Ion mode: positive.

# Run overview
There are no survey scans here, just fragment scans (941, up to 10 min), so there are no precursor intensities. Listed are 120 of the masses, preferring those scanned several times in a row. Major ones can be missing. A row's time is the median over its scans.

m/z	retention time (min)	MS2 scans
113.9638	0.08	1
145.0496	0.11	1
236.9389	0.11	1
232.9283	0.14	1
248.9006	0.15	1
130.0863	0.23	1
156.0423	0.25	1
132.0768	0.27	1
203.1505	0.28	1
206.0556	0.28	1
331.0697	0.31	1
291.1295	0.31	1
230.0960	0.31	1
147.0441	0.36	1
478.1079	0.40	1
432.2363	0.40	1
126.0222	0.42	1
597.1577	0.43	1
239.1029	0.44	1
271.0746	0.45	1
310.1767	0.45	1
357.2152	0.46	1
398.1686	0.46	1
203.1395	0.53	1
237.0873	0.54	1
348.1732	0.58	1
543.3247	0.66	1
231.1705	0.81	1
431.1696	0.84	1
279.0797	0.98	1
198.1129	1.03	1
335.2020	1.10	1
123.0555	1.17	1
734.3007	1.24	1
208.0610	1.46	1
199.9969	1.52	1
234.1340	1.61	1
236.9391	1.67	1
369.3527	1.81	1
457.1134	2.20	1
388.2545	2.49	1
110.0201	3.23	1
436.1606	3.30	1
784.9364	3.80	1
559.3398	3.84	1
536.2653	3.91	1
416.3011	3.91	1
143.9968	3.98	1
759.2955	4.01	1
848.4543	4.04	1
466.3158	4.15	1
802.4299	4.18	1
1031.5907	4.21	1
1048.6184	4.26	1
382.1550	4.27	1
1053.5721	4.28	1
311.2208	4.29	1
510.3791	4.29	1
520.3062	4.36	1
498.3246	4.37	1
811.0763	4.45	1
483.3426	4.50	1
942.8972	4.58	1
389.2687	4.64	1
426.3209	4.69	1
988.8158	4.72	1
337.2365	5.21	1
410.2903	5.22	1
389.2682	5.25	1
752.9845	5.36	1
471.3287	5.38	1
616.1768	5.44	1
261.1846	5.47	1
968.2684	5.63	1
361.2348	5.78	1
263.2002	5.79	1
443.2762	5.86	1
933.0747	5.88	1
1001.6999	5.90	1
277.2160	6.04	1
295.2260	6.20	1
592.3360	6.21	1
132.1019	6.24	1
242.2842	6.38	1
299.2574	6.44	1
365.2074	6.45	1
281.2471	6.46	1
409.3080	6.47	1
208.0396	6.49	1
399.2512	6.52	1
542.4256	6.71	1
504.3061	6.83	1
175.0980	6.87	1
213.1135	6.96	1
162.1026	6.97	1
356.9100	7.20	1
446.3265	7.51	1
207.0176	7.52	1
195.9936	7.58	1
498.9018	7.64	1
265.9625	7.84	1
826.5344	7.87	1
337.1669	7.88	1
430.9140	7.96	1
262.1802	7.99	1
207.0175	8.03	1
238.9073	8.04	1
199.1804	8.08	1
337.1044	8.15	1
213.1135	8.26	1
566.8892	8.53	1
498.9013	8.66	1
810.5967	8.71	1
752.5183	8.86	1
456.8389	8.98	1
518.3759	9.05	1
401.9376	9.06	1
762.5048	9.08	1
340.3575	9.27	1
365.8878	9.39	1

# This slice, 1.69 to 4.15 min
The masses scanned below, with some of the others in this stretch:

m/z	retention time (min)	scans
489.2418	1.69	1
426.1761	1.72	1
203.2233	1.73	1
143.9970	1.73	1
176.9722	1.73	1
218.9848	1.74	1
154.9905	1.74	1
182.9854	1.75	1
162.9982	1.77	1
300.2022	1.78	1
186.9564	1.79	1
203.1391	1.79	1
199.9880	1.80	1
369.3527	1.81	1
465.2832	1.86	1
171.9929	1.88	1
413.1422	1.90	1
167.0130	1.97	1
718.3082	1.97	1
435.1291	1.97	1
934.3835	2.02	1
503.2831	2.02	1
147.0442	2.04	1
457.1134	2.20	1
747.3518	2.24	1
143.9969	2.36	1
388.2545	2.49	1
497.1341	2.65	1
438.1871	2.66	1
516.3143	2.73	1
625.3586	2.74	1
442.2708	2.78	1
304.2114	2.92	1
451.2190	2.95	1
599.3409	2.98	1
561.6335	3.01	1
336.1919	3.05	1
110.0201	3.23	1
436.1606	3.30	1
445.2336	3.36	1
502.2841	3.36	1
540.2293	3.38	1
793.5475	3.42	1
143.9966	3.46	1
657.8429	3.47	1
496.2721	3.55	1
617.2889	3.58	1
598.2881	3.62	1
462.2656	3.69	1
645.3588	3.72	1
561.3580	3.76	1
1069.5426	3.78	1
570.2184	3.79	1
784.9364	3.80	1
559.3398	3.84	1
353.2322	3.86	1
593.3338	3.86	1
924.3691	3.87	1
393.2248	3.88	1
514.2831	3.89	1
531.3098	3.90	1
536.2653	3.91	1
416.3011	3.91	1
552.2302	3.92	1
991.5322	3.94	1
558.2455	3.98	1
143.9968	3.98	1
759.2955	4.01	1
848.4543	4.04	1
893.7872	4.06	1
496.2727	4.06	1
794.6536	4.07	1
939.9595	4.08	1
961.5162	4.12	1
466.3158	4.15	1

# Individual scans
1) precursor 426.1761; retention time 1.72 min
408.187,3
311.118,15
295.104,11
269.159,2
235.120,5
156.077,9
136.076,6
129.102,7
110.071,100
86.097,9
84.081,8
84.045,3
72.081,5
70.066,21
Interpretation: Fragments with one fitting formula: 156.077 C6H10N3O2+, 136.076 C8H10NO+, 110.071 C5H8N3+, 86.097 C5H12N+, 84.081 C5H10N+, 72.081 C4H10N+, 70.066 C4H8N+.

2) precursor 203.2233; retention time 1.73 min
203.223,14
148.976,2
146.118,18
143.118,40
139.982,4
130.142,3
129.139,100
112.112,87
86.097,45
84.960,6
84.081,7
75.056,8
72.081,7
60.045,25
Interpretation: C10H26N4, seen as [M+H]+; assigned to Spermine, NCCCNCCCCNCCCN. Some main peaks are unassigned, so the spectrum may be mixed.

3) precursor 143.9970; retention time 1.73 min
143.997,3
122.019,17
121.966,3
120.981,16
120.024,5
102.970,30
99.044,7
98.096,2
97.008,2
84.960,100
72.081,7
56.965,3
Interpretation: Likely inorganic or metal-containing ion.

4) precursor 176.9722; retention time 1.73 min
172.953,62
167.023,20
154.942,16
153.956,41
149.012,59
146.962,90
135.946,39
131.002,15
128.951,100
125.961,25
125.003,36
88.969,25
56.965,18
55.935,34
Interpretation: Likely inorganic or metal-containing ion.

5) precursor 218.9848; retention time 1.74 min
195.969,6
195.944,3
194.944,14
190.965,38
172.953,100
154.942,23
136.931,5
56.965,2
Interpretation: Likely inorganic or metal-containing ion.

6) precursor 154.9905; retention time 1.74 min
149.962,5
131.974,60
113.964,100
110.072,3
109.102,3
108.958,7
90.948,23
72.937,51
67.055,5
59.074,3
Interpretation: Likely inorganic or metal-containing ion.

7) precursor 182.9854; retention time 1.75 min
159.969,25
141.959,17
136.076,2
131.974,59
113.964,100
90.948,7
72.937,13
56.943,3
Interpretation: Likely inorganic or metal-containing ion.

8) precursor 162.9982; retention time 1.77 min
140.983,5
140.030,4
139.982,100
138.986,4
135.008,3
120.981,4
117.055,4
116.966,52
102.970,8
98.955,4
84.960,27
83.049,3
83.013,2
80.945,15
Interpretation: Likely inorganic or metal-containing ion. A better scan would help confirm this.

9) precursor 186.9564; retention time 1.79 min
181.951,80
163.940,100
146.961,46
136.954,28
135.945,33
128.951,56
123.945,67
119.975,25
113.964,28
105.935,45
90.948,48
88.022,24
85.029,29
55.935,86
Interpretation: Likely inorganic or metal-containing ion.

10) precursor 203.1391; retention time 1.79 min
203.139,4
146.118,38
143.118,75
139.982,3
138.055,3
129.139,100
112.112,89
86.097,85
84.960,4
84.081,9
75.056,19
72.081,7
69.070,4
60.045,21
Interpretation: Ion C9H19N2O3+, likely [M+H]+ of C9H18N2O3; structure open.
Peak formulas, by exact mass:
- m/z 203.139 precursor
- m/z 146.118 C7H16NO2+ loss of C2H3NO
- m/z 143.118 C7H15N2O+ loss of C2H4O2
- m/z 129.139 C7H17N2+ loss of C2H2O3
- m/z 112.112 C7H14N+ loss of C2H5NO3
- m/z 86.097 C5H12N+
- m/z 84.081 C5H10N+
- m/z 75.056 C2H7N2O+
- m/z 72.081 C4H10N+
- m/z 60.045 C2H6NO+
Candidates for C9H18N2O3 [M+H]+, with the chance of each:
- methyl (2S,3S)-2-[(2-aminoacetyl)amino]-3-methylpentanoate, CCC(C)C(NC(=O)CN)C(=O)OC: 0.11
- none of these: 0.89

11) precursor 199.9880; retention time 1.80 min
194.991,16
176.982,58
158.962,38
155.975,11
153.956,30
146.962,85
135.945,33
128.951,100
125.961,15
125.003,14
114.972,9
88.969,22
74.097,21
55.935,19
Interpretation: Likely inorganic or metal-containing ion.

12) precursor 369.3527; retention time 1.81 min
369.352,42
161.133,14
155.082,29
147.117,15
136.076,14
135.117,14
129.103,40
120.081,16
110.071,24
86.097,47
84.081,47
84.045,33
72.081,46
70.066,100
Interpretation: Fragments with one fitting formula: 161.133 C12H17+, 147.117 C11H15+, 135.117 C10H15+, 129.103 C6H13N2O+, 120.081 C8H10N+, 110.071 C5H8N3+, 86.097 C5H12N+, 84.081 C5H10N+, 84.045 C4H6NO+, 72.081 C4H10N+, 70.066 C4H8N+.

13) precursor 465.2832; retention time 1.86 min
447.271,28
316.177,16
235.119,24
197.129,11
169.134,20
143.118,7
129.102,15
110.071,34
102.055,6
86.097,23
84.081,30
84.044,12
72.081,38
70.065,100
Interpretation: Ion C22H37N6O5+, likely [M+H]+ of C22H36N6O5; structure open.
Peak formulas, by exact mass:
- m/z 447.271 C22H35N6O4+ loss of H2O
- m/z 316.177 C16H22N5O2+
- m/z 235.119 C11H15N4O2+
- m/z 197.129 C10H17N2O2+
- m/z 169.134 C9H17N2O+
- m/z 143.118 C7H15N2O+
- m/z 129.102 C6H13N2O+
- m/z 110.071 C5H8N3+
- m/z 102.055 C4H8NO2+
- m/z 86.097 C5H12N+
- m/z 84.081 C5H10N+
- m/z 84.044 C4H6NO+
- m/z 72.081 C4H10N+
- m/z 70.065 C4H8N+
Candidates for C22H36N6O5 [M+H]+, with the chance of each:
- CCC(C)C(NC(=O)C(NC(=O)C1CCCN1C(=O)C(N)Cc1cnc[nH]1)C(C)C)C(=O)O (in silico): 0.08
- CC(C)CC(NC(=O)C(NC(=O)C1CCCN1C(=O)C(N)Cc1cnc[nH]1)C(C)C)C(=O)O (in silico): 0.07
- none of these: 0.85

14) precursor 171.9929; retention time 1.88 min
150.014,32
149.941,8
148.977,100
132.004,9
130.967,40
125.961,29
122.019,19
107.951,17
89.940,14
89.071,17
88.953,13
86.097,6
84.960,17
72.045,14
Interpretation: Likely inorganic or metal-containing ion.

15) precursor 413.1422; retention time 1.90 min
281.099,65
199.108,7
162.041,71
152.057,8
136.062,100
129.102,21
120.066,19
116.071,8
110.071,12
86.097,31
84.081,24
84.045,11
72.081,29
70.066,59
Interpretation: Tentatively N6-Threonylcarbamoyladenosine, CC(O)C(NC(=O)Nc1ncnc2c1ncn2C1OC(CO)C(O)C1O)C(=O)O (C15H20N6O8, [M+H]+). Likely class: Purine nucleosides. A better scan would help confirm this.
Peak formulas, by exact mass:
- m/z 281.099 C10H13N6O4+
- m/z 199.108 C9H15N2O3+
- m/z 162.041 C6H4N5O+
- m/z 152.057 C5H6N5O+
- m/z 136.062 C5H6N5+
- m/z 129.102 C6H13N2O+
- m/z 120.066 C4H10NO3+
- m/z 116.071 C5H10NO2+
- m/z 110.071 C5H8N3+
- m/z 86.097 C5H12N+
- m/z 84.081 C5H10N+
- m/z 84.045 C4H6NO+
- m/z 72.081 C4H10N+
- m/z 70.066 C4H8N+
Candidates for C15H20N6O8 [M+H]+, with the chance of each:
- N6-Threonylcarbamoyladenosine, CC(O)C(NC(=O)Nc1ncnc2c1ncn2C1OC(CO)C(O)C1O)C(=O)O: 0.67
- CC(O)C(NC(=O)Nc1ncnc2nc[nH]c12)C(=O)OC1OC(CO)C(O)C1O: 0.03
- none of these: 0.30

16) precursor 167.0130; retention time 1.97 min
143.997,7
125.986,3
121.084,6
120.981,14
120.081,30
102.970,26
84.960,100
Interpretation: Reads as calcium adduct ion (CaC5H7N2O2+).

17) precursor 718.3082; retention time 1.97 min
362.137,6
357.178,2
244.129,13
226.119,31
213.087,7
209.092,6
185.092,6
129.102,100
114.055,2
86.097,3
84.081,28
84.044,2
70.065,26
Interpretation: Tentative composition C29H48N7O12S+.
Peak formulas, by exact mass:
- m/z 244.129 C10H18N3O4+
- m/z 226.119 C10H16N3O3+
- m/z 213.087 C9H13N2O4+
- m/z 209.092 C10H13N2O3+
- m/z 185.092 C8H13N2O3+
- m/z 129.102 C6H13N2O+
- m/z 84.081 C5H10N+
- m/z 70.065 C4H8N+

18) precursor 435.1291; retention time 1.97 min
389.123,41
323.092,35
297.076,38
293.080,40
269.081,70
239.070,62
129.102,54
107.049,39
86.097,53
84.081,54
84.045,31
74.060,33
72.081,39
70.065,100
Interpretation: Candidate ion formulas, none certain: C22H19N4O6+ 0.14. Losses from the precursor: CH2O2 to 389.123. Fragments with one fitting formula: 129.102 C6H13N2O+, 107.049 C7H7O+, 86.097 C5H12N+, 84.081 C5H10N+, 84.045 C4H6NO+, 74.060 C3H8NO+, 72.081 C4H10N+, 70.065 C4H8N+.

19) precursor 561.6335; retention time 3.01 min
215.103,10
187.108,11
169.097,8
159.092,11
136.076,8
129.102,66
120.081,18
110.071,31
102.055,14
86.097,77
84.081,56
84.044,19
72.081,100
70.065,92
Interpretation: Fragments with one fitting formula: 159.092 C10H11N2+, 136.076 C8H10NO+, 120.081 C8H10N+, 110.071 C5H8N3+, 102.055 C4H8NO2+, 86.097 C5H12N+, 84.081 C5H10N+, 84.044 C4H6NO+, 72.081 C4H10N+, 70.065 C4H8N+.

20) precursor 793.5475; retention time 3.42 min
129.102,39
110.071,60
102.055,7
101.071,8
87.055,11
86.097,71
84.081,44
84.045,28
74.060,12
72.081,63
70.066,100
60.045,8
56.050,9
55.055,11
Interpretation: Fragments with one fitting formula: 129.102 C6H13N2O+, 110.071 C5H8N3+, 102.055 C4H8NO2+, 101.071 C4H9N2O+, 87.055 C3H7N2O+, 86.097 C5H12N+, 84.081 C5H10N+, 84.045 C4H6NO+, 74.060 C3H8NO+, 72.081 C4H10N+, 70.066 C4H8N+, 60.045 C2H6NO+, 56.050 C3H6N+, 55.055 C4H7+.

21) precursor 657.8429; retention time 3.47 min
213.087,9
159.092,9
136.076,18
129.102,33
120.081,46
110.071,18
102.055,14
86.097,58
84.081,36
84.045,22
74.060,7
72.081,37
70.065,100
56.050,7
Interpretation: Fragments with one fitting formula: 159.092 C10H11N2+, 120.081 C8H10N+, 110.071 C5H8N3+, 102.055 C4H8NO2+, 86.097 C5H12N+, 84.081 C5H10N+, 84.045 C4H6NO+, 74.060 C3H8NO+, 72.081 C4H10N+, 70.065 C4H8N+, 56.050 C3H6N+.

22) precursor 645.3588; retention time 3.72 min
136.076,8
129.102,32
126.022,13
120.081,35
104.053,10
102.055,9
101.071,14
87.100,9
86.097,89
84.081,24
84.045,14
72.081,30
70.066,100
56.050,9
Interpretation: Fragments with one fitting formula: 120.081 C8H10N+, 102.055 C4H8NO2+, 101.071 C4H9N2O+, 86.097 C5H12N+, 84.081 C5H10N+, 84.045 C4H6NO+, 72.081 C4H10N+, 70.066 C4H8N+, 56.050 C3H6N+.

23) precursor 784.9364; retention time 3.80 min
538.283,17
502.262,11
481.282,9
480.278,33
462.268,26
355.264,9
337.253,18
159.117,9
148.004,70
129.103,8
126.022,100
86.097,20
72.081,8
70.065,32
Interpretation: Fragments with one fitting formula: 159.117 C12H15+, 129.103 C6H13N2O+, 86.097 C5H12N+, 72.081 C4H10N+, 70.065 C4H8N+.

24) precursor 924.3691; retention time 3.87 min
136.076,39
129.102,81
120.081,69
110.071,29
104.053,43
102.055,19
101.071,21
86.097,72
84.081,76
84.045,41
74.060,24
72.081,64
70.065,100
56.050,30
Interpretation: Fragments with one fitting formula: 136.076 C8H10NO+, 120.081 C8H10N+, 110.071 C5H8N3+, 102.055 C4H8NO2+, 101.071 C4H9N2O+, 86.097 C5H12N+, 84.081 C5H10N+, 84.045 C4H6NO+, 74.060 C3H8NO+, 72.081 C4H10N+, 70.065 C4H8N+, 56.050 C3H6N+.

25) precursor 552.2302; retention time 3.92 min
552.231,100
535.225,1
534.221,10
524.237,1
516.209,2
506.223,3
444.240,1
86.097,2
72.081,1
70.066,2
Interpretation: Formula only (level 4): ion C23H38NO14+; adduct uncertain.
Peak formulas, by exact mass:
- m/z 552.231 precursor
- m/z 534.221 C23H36NO13+ loss of H2O
- m/z 524.237 C22H38NO13+ loss of CO
- m/z 516.209 C23H34NO12+ loss of 2 H2O
- m/z 506.223 C22H36NO12+ loss of CH2O2
- m/z 86.097 C5H12N+
- m/z 72.081 C4H10N+
- m/z 70.066 C4H8N+

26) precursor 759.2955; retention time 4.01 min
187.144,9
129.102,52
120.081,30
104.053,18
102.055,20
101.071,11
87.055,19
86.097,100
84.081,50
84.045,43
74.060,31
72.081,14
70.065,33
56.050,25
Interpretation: Level 4: C29H50N4O17S | [M+H]+.
Peak formulas, by exact mass:
- m/z 187.144 C9H19N2O2+
- m/z 129.102 C6H13N2O+
- m/z 120.081 C8H10N+
- m/z 104.053 C4H10NS+
- m/z 102.055 C4H8NO2+
- m/z 101.071 C4H9N2O+
- m/z 87.055 C3H7N2O+
- m/z 86.097 C5H12N+
- m/z 84.081 C5H10N+
- m/z 84.045 C4H6NO+
- m/z 74.060 C3H8NO+
- m/z 72.081 C4H10N+
- m/z 70.065 C4H8N+
- m/z 56.050 C3H6N+

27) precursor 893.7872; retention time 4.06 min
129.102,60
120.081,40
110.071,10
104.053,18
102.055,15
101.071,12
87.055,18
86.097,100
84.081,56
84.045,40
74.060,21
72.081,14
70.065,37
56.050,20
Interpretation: Fragments with one fitting formula: 120.081 C8H10N+, 110.071 C5H8N3+, 102.055 C4H8NO2+, 101.071 C4H9N2O+, 87.055 C3H7N2O+, 86.097 C5H12N+, 84.081 C5H10N+, 84.045 C4H6NO+, 74.060 C3H8NO+, 72.081 C4H10N+, 70.065 C4H8N+, 56.050 C3H6N+.

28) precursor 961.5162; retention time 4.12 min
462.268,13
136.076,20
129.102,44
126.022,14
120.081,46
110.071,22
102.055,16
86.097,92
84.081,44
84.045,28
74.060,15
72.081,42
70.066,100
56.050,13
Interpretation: Fragments with one fitting formula: 136.076 C8H10NO+, 120.081 C8H10N+, 110.071 C5H8N3+, 102.055 C4H8NO2+, 86.097 C5H12N+, 84.081 C5H10N+, 84.045 C4H6NO+, 74.060 C3H8NO+, 72.081 C4H10N+, 70.066 C4H8N+, 56.050 C3H6N+.

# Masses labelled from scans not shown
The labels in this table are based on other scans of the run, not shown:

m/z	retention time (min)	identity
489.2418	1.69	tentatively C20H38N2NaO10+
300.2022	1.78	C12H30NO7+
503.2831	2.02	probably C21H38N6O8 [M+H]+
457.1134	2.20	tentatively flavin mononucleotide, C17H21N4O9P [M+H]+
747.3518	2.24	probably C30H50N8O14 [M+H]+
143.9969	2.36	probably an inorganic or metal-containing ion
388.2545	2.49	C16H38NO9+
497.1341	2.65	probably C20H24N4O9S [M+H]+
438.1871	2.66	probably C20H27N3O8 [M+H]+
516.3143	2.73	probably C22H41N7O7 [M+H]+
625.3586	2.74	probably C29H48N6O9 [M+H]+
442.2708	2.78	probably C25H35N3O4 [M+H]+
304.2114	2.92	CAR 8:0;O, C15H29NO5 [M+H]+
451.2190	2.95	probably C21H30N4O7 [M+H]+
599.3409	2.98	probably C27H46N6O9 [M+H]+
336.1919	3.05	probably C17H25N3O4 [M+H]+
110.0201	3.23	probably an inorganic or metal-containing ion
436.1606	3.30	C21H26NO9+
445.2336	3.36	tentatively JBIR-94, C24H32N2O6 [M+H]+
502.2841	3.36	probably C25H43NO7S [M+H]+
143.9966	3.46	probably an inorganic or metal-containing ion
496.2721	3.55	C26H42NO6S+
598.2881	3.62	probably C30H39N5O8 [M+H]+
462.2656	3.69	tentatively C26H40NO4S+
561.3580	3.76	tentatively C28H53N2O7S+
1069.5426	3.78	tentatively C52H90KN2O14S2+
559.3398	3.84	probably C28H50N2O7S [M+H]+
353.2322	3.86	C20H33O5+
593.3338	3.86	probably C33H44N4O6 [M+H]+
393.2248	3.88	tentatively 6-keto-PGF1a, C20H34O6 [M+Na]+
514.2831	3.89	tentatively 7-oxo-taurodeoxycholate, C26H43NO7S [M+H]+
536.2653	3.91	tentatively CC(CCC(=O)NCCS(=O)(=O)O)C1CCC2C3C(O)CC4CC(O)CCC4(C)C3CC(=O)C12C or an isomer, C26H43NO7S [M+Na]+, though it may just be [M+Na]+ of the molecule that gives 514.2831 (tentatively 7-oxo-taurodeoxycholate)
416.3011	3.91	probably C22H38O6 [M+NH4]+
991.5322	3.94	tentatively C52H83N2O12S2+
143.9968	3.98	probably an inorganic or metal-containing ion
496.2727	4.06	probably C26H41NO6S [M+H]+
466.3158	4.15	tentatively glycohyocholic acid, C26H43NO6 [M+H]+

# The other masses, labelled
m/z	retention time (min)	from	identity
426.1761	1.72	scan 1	unknown
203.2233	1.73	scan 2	likely Spermine, C10H26N4 [M+H]+ (the spectrum may be mixed)
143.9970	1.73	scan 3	probably an inorganic or metal-containing ion
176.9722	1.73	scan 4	probably an inorganic or metal-containing ion
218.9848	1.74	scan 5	probably an inorganic or metal-containing ion
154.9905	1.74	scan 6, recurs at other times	probably an inorganic or metal-containing ion (perhaps background, or a peak's tail)
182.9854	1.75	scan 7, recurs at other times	probably an inorganic or metal-containing ion (perhaps background, or a peak's tail)
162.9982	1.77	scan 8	probably an inorganic or metal-containing ion
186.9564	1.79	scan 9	probably an inorganic or metal-containing ion
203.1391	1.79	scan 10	probably C9H18N2O3 [M+H]+
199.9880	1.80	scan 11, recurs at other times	probably an inorganic or metal-containing ion (perhaps background, or a peak's tail)
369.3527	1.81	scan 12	unknown
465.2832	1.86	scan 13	probably C22H36N6O5 [M+H]+
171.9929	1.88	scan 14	probably an inorganic or metal-containing ion
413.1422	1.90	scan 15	tentatively N6-Threonylcarbamoyladenosine, C15H20N6O8 [M+H]+
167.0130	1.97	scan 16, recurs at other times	probably a calcium adduct ion (perhaps background, or a peak's tail)
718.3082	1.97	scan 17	tentatively C29H48N7O12S+
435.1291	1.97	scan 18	unknown
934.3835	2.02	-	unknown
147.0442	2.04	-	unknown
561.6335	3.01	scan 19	unknown
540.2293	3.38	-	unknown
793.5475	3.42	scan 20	unknown
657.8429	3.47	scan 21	unknown
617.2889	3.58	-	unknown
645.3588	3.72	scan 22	unknown
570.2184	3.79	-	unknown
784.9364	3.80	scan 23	unknown
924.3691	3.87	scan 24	unknown
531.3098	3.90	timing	probably [M+NH4]+ of the molecule that gives 514.2831 (tentatively 7-oxo-taurodeoxycholate)
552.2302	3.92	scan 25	C23H38NO14+
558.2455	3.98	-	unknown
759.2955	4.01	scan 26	probably C29H50N4O17S [M+H]+
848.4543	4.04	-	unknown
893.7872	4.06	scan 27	unknown
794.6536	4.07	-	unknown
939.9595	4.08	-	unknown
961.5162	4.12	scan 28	unknown

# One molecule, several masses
- At 3.89 min, 2 masses probably come from one molecule, tentatively 7-oxo-taurodeoxycholate (C26H43NO7S): 514.2831 [M+H]+ and 531.3098 [M+NH4]+.